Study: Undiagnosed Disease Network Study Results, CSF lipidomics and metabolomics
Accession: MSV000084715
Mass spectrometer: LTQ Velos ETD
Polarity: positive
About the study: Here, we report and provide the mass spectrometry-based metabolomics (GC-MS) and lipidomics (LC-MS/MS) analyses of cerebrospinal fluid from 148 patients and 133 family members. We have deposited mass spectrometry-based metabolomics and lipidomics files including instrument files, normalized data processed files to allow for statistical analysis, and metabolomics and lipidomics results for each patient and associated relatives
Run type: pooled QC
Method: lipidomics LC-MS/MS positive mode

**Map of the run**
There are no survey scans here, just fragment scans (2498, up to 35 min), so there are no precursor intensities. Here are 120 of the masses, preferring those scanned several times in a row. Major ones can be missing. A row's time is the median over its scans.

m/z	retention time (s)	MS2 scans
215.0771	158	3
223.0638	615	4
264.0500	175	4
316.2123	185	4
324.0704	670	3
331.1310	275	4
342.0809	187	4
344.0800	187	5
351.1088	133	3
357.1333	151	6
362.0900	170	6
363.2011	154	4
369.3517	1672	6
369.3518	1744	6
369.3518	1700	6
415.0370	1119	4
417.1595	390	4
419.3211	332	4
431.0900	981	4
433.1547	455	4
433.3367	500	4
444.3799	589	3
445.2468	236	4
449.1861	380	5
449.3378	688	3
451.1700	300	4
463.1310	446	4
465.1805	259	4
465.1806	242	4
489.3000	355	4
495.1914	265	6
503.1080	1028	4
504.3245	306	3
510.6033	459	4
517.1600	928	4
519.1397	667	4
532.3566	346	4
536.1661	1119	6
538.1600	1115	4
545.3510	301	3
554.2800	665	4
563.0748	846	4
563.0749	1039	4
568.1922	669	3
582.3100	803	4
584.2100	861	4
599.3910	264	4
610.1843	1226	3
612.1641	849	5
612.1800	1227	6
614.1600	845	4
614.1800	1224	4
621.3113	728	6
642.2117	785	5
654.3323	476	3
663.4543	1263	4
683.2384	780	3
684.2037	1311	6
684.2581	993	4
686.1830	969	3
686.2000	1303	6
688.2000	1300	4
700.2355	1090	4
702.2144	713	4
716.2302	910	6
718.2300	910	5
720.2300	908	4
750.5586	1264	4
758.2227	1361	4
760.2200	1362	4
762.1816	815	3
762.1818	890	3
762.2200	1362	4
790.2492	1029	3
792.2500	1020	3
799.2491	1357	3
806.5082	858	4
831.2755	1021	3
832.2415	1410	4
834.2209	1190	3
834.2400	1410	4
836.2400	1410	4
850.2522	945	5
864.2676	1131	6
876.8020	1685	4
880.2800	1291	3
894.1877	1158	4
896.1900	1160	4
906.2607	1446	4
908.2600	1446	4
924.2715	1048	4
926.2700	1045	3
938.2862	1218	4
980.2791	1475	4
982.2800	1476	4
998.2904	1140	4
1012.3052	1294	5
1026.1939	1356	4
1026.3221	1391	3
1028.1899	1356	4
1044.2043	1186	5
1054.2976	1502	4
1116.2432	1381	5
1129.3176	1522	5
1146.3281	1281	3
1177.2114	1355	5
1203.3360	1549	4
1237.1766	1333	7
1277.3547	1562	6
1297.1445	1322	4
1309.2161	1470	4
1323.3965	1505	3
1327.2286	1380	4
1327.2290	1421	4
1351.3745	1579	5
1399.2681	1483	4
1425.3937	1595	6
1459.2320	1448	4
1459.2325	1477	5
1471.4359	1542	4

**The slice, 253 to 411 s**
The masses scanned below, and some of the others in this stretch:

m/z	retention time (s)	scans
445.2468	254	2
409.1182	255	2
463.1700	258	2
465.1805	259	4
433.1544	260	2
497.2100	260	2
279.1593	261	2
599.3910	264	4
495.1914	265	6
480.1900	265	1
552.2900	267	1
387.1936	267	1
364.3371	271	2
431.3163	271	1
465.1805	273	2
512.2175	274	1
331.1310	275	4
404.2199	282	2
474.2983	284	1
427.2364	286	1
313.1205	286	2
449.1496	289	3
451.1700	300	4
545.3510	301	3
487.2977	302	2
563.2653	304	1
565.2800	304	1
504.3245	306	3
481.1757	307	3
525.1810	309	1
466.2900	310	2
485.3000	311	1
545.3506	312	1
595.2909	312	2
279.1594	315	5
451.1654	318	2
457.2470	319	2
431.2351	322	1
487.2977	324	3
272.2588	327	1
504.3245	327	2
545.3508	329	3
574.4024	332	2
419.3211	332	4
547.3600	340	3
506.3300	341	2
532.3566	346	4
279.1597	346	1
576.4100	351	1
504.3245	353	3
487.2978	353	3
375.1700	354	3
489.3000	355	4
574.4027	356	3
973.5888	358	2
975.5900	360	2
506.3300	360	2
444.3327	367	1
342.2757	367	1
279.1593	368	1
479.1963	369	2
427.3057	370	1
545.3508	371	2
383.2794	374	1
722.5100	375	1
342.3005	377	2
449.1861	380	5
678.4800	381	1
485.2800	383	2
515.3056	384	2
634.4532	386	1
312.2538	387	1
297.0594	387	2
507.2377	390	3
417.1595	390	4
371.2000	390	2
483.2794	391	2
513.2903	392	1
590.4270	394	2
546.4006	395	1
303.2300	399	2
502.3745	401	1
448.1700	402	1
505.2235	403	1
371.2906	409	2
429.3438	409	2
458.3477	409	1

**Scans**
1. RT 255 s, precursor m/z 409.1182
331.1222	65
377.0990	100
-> Reads as metal adduct ion. A better scan would help confirm this.

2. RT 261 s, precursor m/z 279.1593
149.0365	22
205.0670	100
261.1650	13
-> Composition C16H23O4+; not identified further. A better scan would help confirm this. Some main peaks are unassigned, so the spectrum may be mixed.

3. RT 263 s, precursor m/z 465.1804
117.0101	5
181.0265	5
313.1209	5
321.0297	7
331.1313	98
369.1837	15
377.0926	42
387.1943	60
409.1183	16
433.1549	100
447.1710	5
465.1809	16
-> Precursor loses CH4O to 433.1549, C4H8 to 409.1183. Tentative formulas, best first: C20H35O8P2+ 0.81. Top candidate: [M+H]+ of C20H34O8P2. Assuming C20H35O8P2+: assigned product ions: 447.1710 C20H33O7P2+, 433.1549 C19H31O7P2+, 409.1183 C16H27O8P2+, 377.0926 C15H23O7P2+, 369.1837 C19H30O5P+, 321.0297 C11H15O7P2+, 313.1209 C15H22O5P+, 181.0265 C5H10O5P+.

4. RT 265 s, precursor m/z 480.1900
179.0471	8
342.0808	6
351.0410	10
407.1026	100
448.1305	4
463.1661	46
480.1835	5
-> Tentative formulas, best first: C25H32NNaO5P+ 0.89. Top candidate: [M+Na]+ of C25H32NO5P. Assuming C25H32NNaO5P+: assigned ions: 463.1661 C25H29NaO5P+, 407.1026 C21H21NaO5P+, 351.0410 C17H13NaO5P+.

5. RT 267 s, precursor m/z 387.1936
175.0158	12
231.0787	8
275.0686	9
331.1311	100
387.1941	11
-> Precursor loses C4H8 to 331.1311. Tentative formulas, best first: C19H32O6P+ 0.60; C24H28NaO3+ 0.09. Assuming C19H32O6P+: fragment formulas: 331.1311 C15H24O6P+, 275.0686 C11H16O6P+, 231.0787 C10H16O4P+, 175.0158 C6H8O4P+.

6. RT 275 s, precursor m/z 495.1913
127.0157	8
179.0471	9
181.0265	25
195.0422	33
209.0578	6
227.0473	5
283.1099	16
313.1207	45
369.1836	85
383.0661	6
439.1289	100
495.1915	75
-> Precursor loses C4H8 to 439.1289. Tentative formulas, best first: C21H37O9P2+ 0.84. Top candidate: [M+H]+ of C21H36O9P2. Assuming C21H37O9P2+: assigned ions: 439.1289 C17H29O9P2+, 383.0661 C13H21O9P2+, 369.1836 C19H30O5P+, 313.1207 C15H22O5P+, 283.1099 C14H20O4P+, 227.0473 C10H12O4P+, 209.0578 C7H14O5P+, 195.0422 C6H12O5P+, 181.0265 C5H10O5P+, 179.0471 C6H12O4P+, 127.0157 C2H8O4P+.

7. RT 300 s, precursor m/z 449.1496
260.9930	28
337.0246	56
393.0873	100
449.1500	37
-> Precursor loses C4H8 to 393.0873. Tentative formulas, best first: C19H31O8P2+ 0.44; C24H27NaO5P+ 0.10.

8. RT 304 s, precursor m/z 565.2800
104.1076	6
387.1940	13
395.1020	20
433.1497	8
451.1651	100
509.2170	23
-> Precursor loses C4H8 to 509.2170. By mass alone: 104.1076 C5H14NO+.

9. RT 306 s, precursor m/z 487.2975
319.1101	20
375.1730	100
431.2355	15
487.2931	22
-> Tentatively CC(C)(C)c1cc2c(c(C(C)(C)C)c1)OP(=O)(O)Oc1c(cc(C(C)(C)C)cc1C(C)(C)C)C2 (C29H43O4P, [M+H]+). Likely class: Organic phosphoric acids and derivatives.
Possible structures for C29H43O4P [M+H]+ (probability): 0.54 CC(C)(C)c1cc2c(c(C(C)(C)C)c1)OP(=O)(O)Oc1c(cc(C(C)(C)C)cc1C(C)(C)C)C2; 0.04 CC(C)(C)c1ccc2c(C(C)(C)C)c1Cc1c(C(C)(C)C)ccc(c1C(C)(C)C)OP(=O)(O)O2; 0.04 COP1(=O)Oc2c(cc(C(C)(C)C)cc2C(C)(C)C)-c2cc(C(C)(C)C)cc(C(C)(C)C)c2O1; 0.04 CC(C)(C)c1cc2c(c(C(C)(C)C)c1)Cc1c(cc(C(C)(C)C)cc1C(C)(C)C)OP(=O)(O)O2; 0.34 not listed
Assigned peaks: 487.2931 = precursor; 431.2355 = C25H36O4P+ (loss of C4H8); 375.1730 = C21H28O4P+ (loss of C8H16); 319.1101 = C17H20O4P+ (loss of C12H24)

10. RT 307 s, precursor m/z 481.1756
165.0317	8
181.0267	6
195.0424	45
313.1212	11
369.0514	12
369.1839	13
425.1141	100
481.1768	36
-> Precursor loses C4H8 to 425.1141. Tentative formulas, best first: C20H35O9P2+ 0.39; C25H31NaO6P+ 0.19.

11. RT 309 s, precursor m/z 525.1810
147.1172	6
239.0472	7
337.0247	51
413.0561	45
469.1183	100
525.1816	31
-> Best ion formula, uncertain: C25H35O8P2+.
Possible structures for C25H34O8P2 [M+H]+ (probability): 0.13 CC(C)(C)c1ccc(OP2(=O)OCC3(COP(=O)(Oc4ccccc4)OC3)CO2)c(C(C)(C)C)c1 (in silico); 0.87 not listed
Assigned peaks: 525.1816 = precursor; 469.1183 = C21H27O8P2+ (loss of C4H8); 413.0561 = C17H19O8P2+ (loss of C8H16); 337.0247 = C11H15O8P2+ (loss of C14H20); 239.0472 = C11H12O4P+; 147.1172 = C11H15+

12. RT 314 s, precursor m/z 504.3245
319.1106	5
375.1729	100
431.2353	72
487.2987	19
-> Comes out with scan 9, and the two masses fit one molecule, C29H43O4P, as [M+H]+ there and [M+NH4]+ here. So this ion is probably C29H47NO4P+.
Possible structures for C29H43O4P [M+NH4]+ (probability): 0.47 CC(C)(C)c1cc2c(c(C(C)(C)C)c1)OP(=O)(O)Oc1c(cc(C(C)(C)C)cc1C(C)(C)C)C2; 0.53 not listed
Assigned peaks: 487.2987 = C29H44O4P+ (loss of NH3); 431.2353 = C25H36O4P+ (loss of C4H11N); 375.1729 = C21H28O4P+ (loss of C8H19N); 319.1106 = C17H20O4P+ (loss of C12H27N)

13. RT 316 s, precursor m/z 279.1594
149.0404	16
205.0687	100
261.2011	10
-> Composition C16H23O4+; not identified further. A better scan would help confirm this. Some main peaks are unassigned, so the spectrum may be mixed.

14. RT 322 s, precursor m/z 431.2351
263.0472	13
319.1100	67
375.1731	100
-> Precursor loses C4H8 to 375.1731. Tentative formulas, best first: C25H36O4P+ 0.43.

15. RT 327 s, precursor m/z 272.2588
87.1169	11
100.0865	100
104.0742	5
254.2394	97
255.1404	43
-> Composition C16H34NO2+; not identified further.

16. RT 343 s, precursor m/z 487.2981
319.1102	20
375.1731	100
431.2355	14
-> Tentatively CC(C)(C)c1cc2c(c(C(C)(C)C)c1)OP(=O)(O)Oc1c(cc(C(C)(C)C)cc1C(C)(C)C)C2 (C29H43O4P, [M+H]+). Likely class: Organic phosphoric acids and derivatives.
Possible structures for C29H43O4P [M+H]+ (probability): 0.54 CC(C)(C)c1cc2c(c(C(C)(C)C)c1)OP(=O)(O)Oc1c(cc(C(C)(C)C)cc1C(C)(C)C)C2; 0.04 CC(C)(C)c1ccc2c(C(C)(C)C)c1Cc1c(C(C)(C)C)ccc(c1C(C)(C)C)OP(=O)(O)O2; 0.04 COP1(=O)Oc2c(cc(C(C)(C)C)cc2C(C)(C)C)-c2cc(C(C)(C)C)cc(C(C)(C)C)c2O1; 0.04 CC(C)(C)c1cc2c(c(C(C)(C)C)c1)Cc1c(cc(C(C)(C)C)cc1C(C)(C)C)OP(=O)(O)O2; 0.34 not listed
Assigned peaks: 431.2355 = C25H36O4P+ (loss of C4H8); 375.1731 = C21H28O4P+ (loss of C8H16); 319.1102 = C17H20O4P+ (loss of C12H24)

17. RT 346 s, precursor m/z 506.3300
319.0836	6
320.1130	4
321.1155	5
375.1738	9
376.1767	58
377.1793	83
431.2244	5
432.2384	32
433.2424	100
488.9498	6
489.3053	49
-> Best ion formula, uncertain: C29H47NO4P+. What was isolated is the M+2 isotope of that ion.

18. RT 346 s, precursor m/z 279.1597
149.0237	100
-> C16H23O4+; most likely C16H22O4 as [M+H]+. No structure assigned. Likely class: Benzene and substituted derivatives.
Possible structures for C16H22O4 [M+H]+ (probability): 0.33 Dibutyl phthalate, CCCCOC(=O)c1ccccc1C(=O)OCCCC; 0.05 Diisobutyl phthalate, CC(C)COC(=O)c1ccccc1C(=O)OCC(C)C; 0.05 Octyl hydrogen phthalate, CCCCCCCCOC(=O)c1ccccc1C(=O)O; 0.57 not listed
Assigned peaks: 149.0237 = C8H5O3+ (loss of C8H18O)

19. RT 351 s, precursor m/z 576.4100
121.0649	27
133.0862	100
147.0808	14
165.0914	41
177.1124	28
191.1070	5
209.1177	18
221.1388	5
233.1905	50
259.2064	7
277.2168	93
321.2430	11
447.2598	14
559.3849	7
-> Tentatively Anapoe-X-114, CC(C)(C)CC(C)(C)c1ccc(OCCOCCOCCOCCOCCOCCOCCOCCO)cc1 (C30H54O9, [M+NH4]+). Likely class: Benzene and substituted derivatives.
Possible structures for C30H54O9 [M+NH4]+ (probability): 0.61 Anapoe-X-114, CC(C)(C)CC(C)(C)c1ccc(OCCOCCOCCOCCOCCOCCOCCOCCO)cc1; 0.39 not listed
Assigned peaks: 559.3849 = C30H55O9+ (loss of NH3); 447.2598 = C22H39O9+ (loss of C8H19N); 277.2168 = C18H29O2+; 259.2064 = C18H27O+; 233.1905 = C16H25O+; 221.1388 = C10H21O5+; 209.1177 = C12H17O3+; 191.1070 = C12H15O2+; 177.1124 = C8H17O4+; 165.0914 = C10H13O2+; 147.0808 = C10H11O+; 133.0862 = C6H13O3+; 121.0649 = C8H9O+

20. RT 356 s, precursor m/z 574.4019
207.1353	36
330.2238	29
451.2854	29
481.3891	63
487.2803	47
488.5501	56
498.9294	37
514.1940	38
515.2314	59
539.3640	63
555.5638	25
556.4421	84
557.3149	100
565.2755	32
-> Precursor loses H2O + NH3 to 539.3640.

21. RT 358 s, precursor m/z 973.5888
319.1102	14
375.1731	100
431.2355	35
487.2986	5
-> Best ion formula, uncertain: C58H87O8P2+.
Assigned peaks: 487.2986 = C29H44O4P+; 431.2355 = C25H36O4P+; 375.1731 = C21H28O4P+; 319.1102 = C17H20O4P+

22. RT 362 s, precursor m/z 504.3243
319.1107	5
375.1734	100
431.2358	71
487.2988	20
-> This mass peaks at the same time as that of scan 16, and together they fit one molecule, C29H43O4P, as [M+H]+ there and [M+NH4]+ here. So this ion is probably C29H47NO4P+.
Possible structures for C29H43O4P [M+NH4]+ (probability): 0.47 CC(C)(C)c1cc2c(c(C(C)(C)C)c1)OP(=O)(O)Oc1c(cc(C(C)(C)C)cc1C(C)(C)C)C2; 0.53 not listed
Assigned peaks: 487.2988 = C29H44O4P+ (loss of NH3); 431.2358 = C25H36O4P+ (loss of C4H11N); 375.1734 = C21H28O4P+ (loss of C8H19N); 319.1107 = C17H20O4P+ (loss of C12H27N)

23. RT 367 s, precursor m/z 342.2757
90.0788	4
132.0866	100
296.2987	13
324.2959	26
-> Composition C18H36N3O3+; not identified further. A better scan would help confirm this.

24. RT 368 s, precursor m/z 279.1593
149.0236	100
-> Tentatively Dibutyl phthalate, CCCCOC(=O)c1ccccc1C(=O)OCCCC or a related isomer (C16H22O4, [M+H]+). Likely class: Benzene and substituted derivatives.
Possible structures for C16H22O4 [M+H]+ (probability): 0.34 Dibutyl phthalate, CCCCOC(=O)c1ccccc1C(=O)OCCCC; 0.06 Octyl hydrogen phthalate, CCCCCCCCOC(=O)c1ccccc1C(=O)O; 0.05 Diisobutyl phthalate, CC(C)COC(=O)c1ccccc1C(=O)OCC(C)C; 0.55 not listed
Assigned peaks: 149.0236 = C8H5O3+ (loss of C8H18O)

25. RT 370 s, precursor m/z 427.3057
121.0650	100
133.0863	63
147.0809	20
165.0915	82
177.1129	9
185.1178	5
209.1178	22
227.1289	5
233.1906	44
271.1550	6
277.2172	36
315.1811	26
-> Tentatively CC(C)(C)CC(C)(C)c1ccc(OCCOCCOCCOCCOCCO)cc1 (C24H42O6, [M+H]+). Likely class: Benzene and substituted derivatives.
Possible structures for C24H42O6 [M+H]+ (probability): 0.69 CC(C)(C)CC(C)(C)c1ccc(OCCOCCOCCOCCOCCO)cc1; 0.04 CCCCCC(C)(C)c1ccc(OCCOCCOCCOCCOCCO)cc1; 0.27 not listed
Assigned peaks: 315.1811 = C16H27O6+ (loss of C8H16); 277.2172 = C18H29O2+ (loss of C6H14O4); 271.1550 = C14H23O5+ (loss of C10H20O); 233.1906 = C16H25O+ (loss of C8H18O5); 227.1289 = C12H19O4+; 209.1178 = C12H17O3+; 185.1178 = C10H17O3+; 165.0915 = C10H13O2+; 147.0809 = C10H11O+; 121.0650 = C8H9O+

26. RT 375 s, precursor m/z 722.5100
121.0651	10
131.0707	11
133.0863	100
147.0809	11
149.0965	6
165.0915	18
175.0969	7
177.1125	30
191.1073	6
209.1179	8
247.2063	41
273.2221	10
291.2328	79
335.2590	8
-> By mass alone: 165.0915 C10H13O2+, 149.0965 C10H13O+, 133.0863 C6H13O3+, 131.0707 C6H11O3+, 121.0651 C8H9O+. Often a marker: 133.0863 (polyethylene glycol unit); isomers are possible. Tentative formulas, best first: C43H68N3O6+ 0.27; C41H73NO7P+ 0.27; C39H74NNaO7P+ 0.10.

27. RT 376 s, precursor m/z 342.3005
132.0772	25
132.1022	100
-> C20H40NO3+; most likely C20H39NO3 as [M+H]+. No structure assigned. Likely class: Carboxylic acids and derivatives.
Possible structures for C20H39NO3 [M+H]+ (probability): 0.09 Leu-C14:0, CCCCCCCCCCCCCC(=O)NC(CC(C)C)C(=O)O; 0.04 3-methyl-2-(tetradecanoylamino)pentanoic acid, CCCCCCCCCCCCCC(=O)NC(C(=O)O)C(C)CC; 0.87 not listed
Assigned peaks: 132.1022 = C6H14NO2+

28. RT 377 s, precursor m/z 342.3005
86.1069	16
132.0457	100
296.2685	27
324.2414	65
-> Composition C20H40NO3+; not identified further. A better scan would help confirm this.

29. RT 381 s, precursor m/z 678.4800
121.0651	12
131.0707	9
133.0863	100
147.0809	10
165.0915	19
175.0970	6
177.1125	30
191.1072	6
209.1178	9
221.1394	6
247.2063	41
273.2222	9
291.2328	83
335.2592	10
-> Tentatively CCCCCCCCCc1ccc(OCCOCCOCCOCCOCCOCCOCCOCCOCCOCCO)cc1 or a related isomer (C35H64O11, [M+NH4]+). Likely class: Phenol ethers.
Possible structures for C35H64O11 [M+NH4]+ (probability): 0.34 CCCCCCCCCc1ccc(OCCOCCOCCOCCOCCOCCOCCOCCOCCOCCO)cc1; 0.06 CC(C)CC(C)CC(C)c1ccc(OCCOCCOCCOCCOCCOCCOCCOCCOCCOCCO)cc1; 0.06 CCC(C)CCC(CC)c1ccc(OCCOCCOCCOCCOCCOCCOCCOCCOCCOCCO)cc1; 0.04 CCCCCCC(C)(C)c1ccc(OCCOCCOCCOCCOCCOCCOCCOCCOCCOCCO)cc1; 0.03 CC(C)CCCCCCc1ccc(OCCOCCOCCOCCOCCOCCOCCOCCOCCOCCO)cc1; 0.47 not listed
Assigned peaks: 335.2592 = C21H35O3+; 291.2328 = C19H31O2+; 273.2222 = C19H29O+; 247.2063 = C17H27O+; 221.1394 = C10H21O5+; 209.1178 = C12H17O3+; 191.1072 = C12H15O2+; 177.1125 = C8H17O4+; 175.0970 = C8H15O4+; 165.0915 = C10H13O2+; 147.0809 = C10H11O+; 133.0863 = C6H13O3+; 131.0707 = C6H11O3+; 121.0651 = C8H9O+

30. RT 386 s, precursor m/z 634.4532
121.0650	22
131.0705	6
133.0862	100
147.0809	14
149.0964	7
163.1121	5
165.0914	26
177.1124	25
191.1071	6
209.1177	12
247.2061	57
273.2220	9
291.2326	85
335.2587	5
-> Tentatively Nonoxynol-9, CCCCCCCCCc1ccc(OCCOCCOCCOCCOCCOCCOCCOCCOCCO)cc1 (C33H60O10, [M+NH4]+). Likely class: Phenol ethers.
Possible structures for C33H60O10 [M+NH4]+ (probability): 0.52 Nonoxynol-9, CCCCCCCCCc1ccc(OCCOCCOCCOCCOCCOCCOCCOCCOCCO)cc1; 0.07 CCC(C)CCC(CC)c1ccc(OCCOCCOCCOCCOCCOCCOCCOCCOCCO)cc1; 0.06 CCC(C)CC(C)(CC)c1ccc(OCCOCCOCCOCCOCCOCCOCCOCCOCCO)cc1; 0.05 CCCCCCC(C)(C)c1ccc(OCCOCCOCCOCCOCCOCCOCCOCCOCCO)cc1; 0.30 not listed
Assigned peaks: 335.2587 = C21H35O3+; 291.2326 = C19H31O2+; 273.2220 = C19H29O+; 247.2061 = C17H27O+; 209.1177 = C12H17O3+; 191.1071 = C12H15O2+; 177.1124 = C8H17O4+; 165.0914 = C10H13O2+; 163.1121 = C11H15O+; 149.0964 = C10H13O+; 147.0809 = C10H11O+; 133.0862 = C6H13O3+; 131.0705 = C6H11O3+; 121.0650 = C8H9O+

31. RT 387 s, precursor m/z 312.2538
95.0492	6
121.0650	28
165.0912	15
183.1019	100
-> Tentatively NP-40, CC(C)(C)CC(C)(C)c1ccc(OCCOCCO)cc1 (C18H30O3, [M+NH4]+).
Possible structures for C18H30O3 [M+NH4]+ (probability): 0.50 NP-40, CC(C)(C)CC(C)(C)c1ccc(OCCOCCO)cc1; 0.50 not listed
Assigned peaks: 183.1019 = C10H15O3+ (loss of C8H19N); 165.0912 = C10H13O2+; 121.0650 = C8H9O+; 95.0492 = C6H7O+

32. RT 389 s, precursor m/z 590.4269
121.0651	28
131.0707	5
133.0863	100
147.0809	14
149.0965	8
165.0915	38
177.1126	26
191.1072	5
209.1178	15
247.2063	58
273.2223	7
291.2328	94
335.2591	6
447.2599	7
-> Tentatively CCCCCCCCCc1ccc(OCCOCCOCCOCCOCCOCCOCCOCCO)cc1 or a related isomer (C31H56O9, [M+NH4]+).
Possible structures for C31H56O9 [M+NH4]+ (probability): 0.32 CCCCCCCCCc1ccc(OCCOCCOCCOCCOCCOCCOCCOCCO)cc1; 0.06 CCCCCCC(C)(C)c1ccc(OCCOCCOCCOCCOCCOCCOCCOCCO)cc1; 0.04 CCC(C)CCC(CC)c1ccc(OCCOCCOCCOCCOCCOCCOCCOCCO)cc1; 0.04 CCCCC(CCCC)c1ccc(OCCOCCOCCOCCOCCOCCOCCOCCO)cc1; 0.03 CCCCCC(C)(CC)c1ccc(OCCOCCOCCOCCOCCOCCOCCOCCO)cc1; 0.51 not listed
Assigned peaks: 447.2599 = C22H39O9+ (loss of C9H21N); 291.2328 = C19H31O2+; 273.2223 = C19H29O+; 247.2063 = C17H27O+; 209.1178 = C12H17O3+; 191.1072 = C12H15O2+; 165.0915 = C10H13O2+; 149.0965 = C10H13O+; 147.0809 = C10H11O+; 131.0707 = C6H11O3+; 121.0651 = C8H9O+

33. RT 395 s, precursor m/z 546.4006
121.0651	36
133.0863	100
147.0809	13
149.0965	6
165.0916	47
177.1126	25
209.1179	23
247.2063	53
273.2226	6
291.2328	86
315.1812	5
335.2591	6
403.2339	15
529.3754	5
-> Tentatively CCCCCCCCCc1ccc(OCCOCCOCCOCCOCCOCCOCCO)cc1 or a related isomer (C29H52O8, [M+NH4]+).
Possible structures for C29H52O8 [M+NH4]+ (probability): 0.21 CCCCCCCCCc1ccc(OCCOCCOCCOCCOCCOCCOCCO)cc1; 0.17 CCCCCCC(C)(C)c1ccc(OCCOCCOCCOCCOCCOCCOCCO)cc1; 0.62 not listed
Assigned peaks: 529.3754 = C29H53O8+ (loss of NH3); 403.2339 = C20H35O8+ (loss of C9H21N); 315.1812 = C16H27O6+; 291.2328 = C19H31O2+; 273.2226 = C19H29O+; 247.2063 = C17H27O+; 209.1179 = C12H17O3+; 165.0916 = C10H13O2+; 149.0965 = C10H13O+; 147.0809 = C10H11O+; 121.0651 = C8H9O+

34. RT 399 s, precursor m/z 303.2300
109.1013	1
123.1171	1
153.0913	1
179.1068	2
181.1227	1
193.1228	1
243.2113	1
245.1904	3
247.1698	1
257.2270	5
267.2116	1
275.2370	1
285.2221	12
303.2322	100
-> Best ion formula, uncertain: C20H31O2+.
Assigned peaks: 303.2322 = precursor; 285.2221 = C20H29O+ (loss of H2O); 275.2370 = C19H31O+ (loss of CO); 267.2116 = C20H27+ (loss of 2 H2O); 257.2270 = C19H29+ (loss of CH2O2); 247.1698 = C16H23O2+ (loss of C4H8); 245.1904 = C17H25O+ (loss of C3H6O); 243.2113 = C18H27+ (loss of C2H4O2); 193.1228 = C12H17O2+ (loss of C8H14); 181.1227 = C11H17O2+ (loss of C9H14); 179.1068 = C11H15O2+ (loss of C9H16); 153.0913 = C9H13O2+ (loss of C11H18); 123.1171 = C9H15+ (loss of C11H16O2); 109.1013 = C8H13+ (loss of C12H18O2)

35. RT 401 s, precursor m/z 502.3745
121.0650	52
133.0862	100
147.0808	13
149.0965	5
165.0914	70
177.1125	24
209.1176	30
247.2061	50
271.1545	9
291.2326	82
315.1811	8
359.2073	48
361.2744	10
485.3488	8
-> Tentatively CCCCCCCCCc1ccc(OCCOCCOCCOCCOCCOCCO)cc1 or a related isomer (C27H48O7, [M+NH4]+). Likely class: Benzene and substituted derivatives.
Possible structures for C27H48O7 [M+NH4]+ (probability): 0.37 CCCCCCCCCc1ccc(OCCOCCOCCOCCOCCOCCO)cc1; 0.29 CCCCCCC(C)(C)c1ccc(OCCOCCOCCOCCOCCOCCO)cc1; 0.04 CCC(C)CCC(CC)c1ccc(OCCOCCOCCOCCOCCOCCO)cc1; 0.30 not listed
Assigned peaks: 485.3488 = C27H49O7+ (loss of NH3); 359.2073 = C18H31O7+ (loss of C9H21N); 315.1811 = C16H27O6+ (loss of C11H25NO); 271.1545 = C14H23O5+; 247.2061 = C17H27O+; 209.1176 = C12H17O3+; 165.0914 = C10H13O2+; 149.0965 = C10H13O+; 147.0808 = C10H11O+; 121.0650 = C8H9O+

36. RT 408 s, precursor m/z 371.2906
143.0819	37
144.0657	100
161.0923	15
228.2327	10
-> C20H39N2O4+; most likely C20H38N2O4 as [M+H]+. No structure assigned. Likely class: Carboxylic acids and derivatives.
Possible structures for C20H38N2O4 [M+H]+ (probability): 0.23 CCCCCCCCCCCCCC(=O)NC(CCC(N)=O)C(=O)OC (in silico); 0.77 not listed
Assigned peaks: 228.2327 = C14H30NO+ (loss of C6H9NO3); 161.0923 = C6H13N2O3+; 144.0657 = C6H10NO3+; 143.0819 = C6H11N2O2+

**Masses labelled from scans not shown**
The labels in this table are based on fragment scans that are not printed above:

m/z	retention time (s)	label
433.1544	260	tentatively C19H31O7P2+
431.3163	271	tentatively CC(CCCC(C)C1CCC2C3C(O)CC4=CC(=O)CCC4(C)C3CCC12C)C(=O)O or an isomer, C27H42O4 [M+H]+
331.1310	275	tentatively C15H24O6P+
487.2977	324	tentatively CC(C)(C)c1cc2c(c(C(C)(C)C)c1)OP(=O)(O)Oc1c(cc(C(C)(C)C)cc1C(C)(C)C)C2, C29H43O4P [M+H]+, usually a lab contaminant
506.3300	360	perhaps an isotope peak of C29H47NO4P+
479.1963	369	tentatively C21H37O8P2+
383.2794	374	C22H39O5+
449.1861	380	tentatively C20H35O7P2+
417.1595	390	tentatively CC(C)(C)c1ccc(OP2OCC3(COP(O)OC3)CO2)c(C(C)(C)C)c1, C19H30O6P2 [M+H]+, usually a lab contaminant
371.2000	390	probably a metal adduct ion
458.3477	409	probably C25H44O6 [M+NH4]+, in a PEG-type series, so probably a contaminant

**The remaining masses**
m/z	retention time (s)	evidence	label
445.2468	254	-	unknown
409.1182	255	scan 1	probably a metal adduct ion
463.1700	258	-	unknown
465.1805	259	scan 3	unknown
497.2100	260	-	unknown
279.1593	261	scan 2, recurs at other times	probably C16H23O4+ (the spectrum may be mixed) (perhaps background, or a peak's tail)
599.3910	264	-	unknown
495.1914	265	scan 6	unknown
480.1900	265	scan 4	unknown
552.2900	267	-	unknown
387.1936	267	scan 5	unknown
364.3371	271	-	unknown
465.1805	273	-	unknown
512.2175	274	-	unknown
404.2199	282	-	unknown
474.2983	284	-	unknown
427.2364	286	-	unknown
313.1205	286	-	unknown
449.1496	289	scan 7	unknown
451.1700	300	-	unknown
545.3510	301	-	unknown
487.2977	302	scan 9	tentatively CC(C)(C)c1cc2c(c(C(C)(C)C)c1)OP(=O)(O)Oc1c(cc(C(C)(C)C)cc1C(C)(C)C)C2, C29H43O4P [M+H]+, usually a lab contaminant
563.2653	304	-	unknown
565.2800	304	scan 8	unknown
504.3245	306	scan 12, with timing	probably [M+NH4]+ of the molecule that gives 487.2977 (C29H43O4P), usually a lab contaminant
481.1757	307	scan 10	unknown
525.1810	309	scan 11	tentatively C25H35O8P2+
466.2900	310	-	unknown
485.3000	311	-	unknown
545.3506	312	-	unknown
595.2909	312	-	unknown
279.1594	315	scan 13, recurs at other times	probably C16H23O4+ (the spectrum may be mixed) (perhaps background, or a peak's tail)
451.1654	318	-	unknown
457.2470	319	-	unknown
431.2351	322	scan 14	unknown
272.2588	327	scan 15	probably C16H34NO2+
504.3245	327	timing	probably [M+NH4]+ of the molecule that gives 487.2977 (C29H43O4P), usually a lab contaminant
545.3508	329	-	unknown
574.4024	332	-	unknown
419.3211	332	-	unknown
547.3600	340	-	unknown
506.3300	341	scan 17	perhaps an isotope peak of C29H47NO4P+
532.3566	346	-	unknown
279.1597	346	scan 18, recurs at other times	probably C16H22O4 [M+H]+ (perhaps background, or a peak's tail)
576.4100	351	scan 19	tentatively Anapoe-X-114, C30H54O9 [M+NH4]+, usually a lab contaminant
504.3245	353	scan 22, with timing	probably [M+NH4]+ of the molecule that gives 487.2978 (C29H43O4P), usually a lab contaminant
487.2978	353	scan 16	tentatively CC(C)(C)c1cc2c(c(C(C)(C)C)c1)OP(=O)(O)Oc1c(cc(C(C)(C)C)cc1C(C)(C)C)C2, C29H43O4P [M+H]+, usually a lab contaminant
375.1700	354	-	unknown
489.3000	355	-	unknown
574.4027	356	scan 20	unknown
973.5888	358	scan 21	tentatively C58H87O8P2+
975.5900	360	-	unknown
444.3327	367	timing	probably [M+NH4]+ of the molecule that gives 427.3057 (tentatively CC(C)(C)CC(C)(C)c1ccc(OCCOCCOCCOCCOCCO)cc1), usually a lab contaminant
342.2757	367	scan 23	probably C18H36N3O3+
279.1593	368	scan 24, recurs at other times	tentatively Dibutyl phthalate or an isomer, C16H22O4 [M+H]+, usually a lab contaminant (perhaps background, or a peak's tail)
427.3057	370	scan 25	tentatively CC(C)(C)CC(C)(C)c1ccc(OCCOCCOCCOCCOCCO)cc1, C24H42O6 [M+H]+, usually a lab contaminant
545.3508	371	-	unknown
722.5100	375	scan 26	unknown
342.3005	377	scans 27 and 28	probably C20H39NO3 [M+H]+
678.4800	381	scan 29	tentatively CCCCCCCCCc1ccc(OCCOCCOCCOCCOCCOCCOCCOCCOCCOCCO)cc1 or an isomer, C35H64O11 [M+NH4]+, usually a lab contaminant
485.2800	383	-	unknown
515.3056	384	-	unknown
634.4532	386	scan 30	tentatively Nonoxynol-9, C33H60O10 [M+NH4]+, usually a lab contaminant
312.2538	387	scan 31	tentatively NP-40, C18H30O3 [M+NH4]+, usually a lab contaminant
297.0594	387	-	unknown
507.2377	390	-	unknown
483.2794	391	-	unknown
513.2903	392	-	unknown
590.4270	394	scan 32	tentatively CCCCCCCCCc1ccc(OCCOCCOCCOCCOCCOCCOCCOCCO)cc1 or an isomer, C31H56O9 [M+NH4]+, usually a lab contaminant
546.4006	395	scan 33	tentatively CCCCCCCCCc1ccc(OCCOCCOCCOCCOCCOCCOCCO)cc1 or an isomer, C29H52O8 [M+NH4]+, usually a lab contaminant
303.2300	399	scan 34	tentatively C20H31O2+
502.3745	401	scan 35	tentatively CCCCCCCCCc1ccc(OCCOCCOCCOCCOCCOCCO)cc1 or an isomer, C27H48O7 [M+NH4]+, usually a lab contaminant
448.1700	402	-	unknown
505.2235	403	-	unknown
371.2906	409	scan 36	probably C20H38N2O4 [M+H]+
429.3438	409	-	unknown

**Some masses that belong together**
- At 302 s, 2 masses probably come from one molecule, tentatively CC(C)(C)c1cc2c(c(C(C)(C)C)c1)OP(=O)(O)Oc1c(cc(C(C)(C)C)cc1C(C)(C)C)C2 (C29H43O4P), usually a lab contaminant: 487.2977 [M+H]+ and 504.3245 [M+NH4]+.
- At 324 s, 2 masses probably come from one molecule, tentatively CC(C)(C)c1cc2c(c(C(C)(C)C)c1)OP(=O)(O)Oc1c(cc(C(C)(C)C)cc1C(C)(C)C)C2 (C29H43O4P), usually a lab contaminant: 487.2977 [M+H]+ and 504.3245 [M+NH4]+.
- At 353 s, 2 masses probably come from one molecule, tentatively CC(C)(C)c1cc2c(c(C(C)(C)C)c1)OP(=O)(O)Oc1c(cc(C(C)(C)C)cc1C(C)(C)C)C2 (C29H43O4P), usually a lab contaminant: 487.2978 [M+H]+ and 504.3245 [M+NH4]+.
- At 370 s, 2 masses probably come from one molecule, tentatively CC(C)(C)CC(C)(C)c1ccc(OCCOCCOCCOCCOCCO)cc1 (C24H42O6), usually a lab contaminant: 427.3057 [M+H]+ and 444.3327 [M+NH4]+.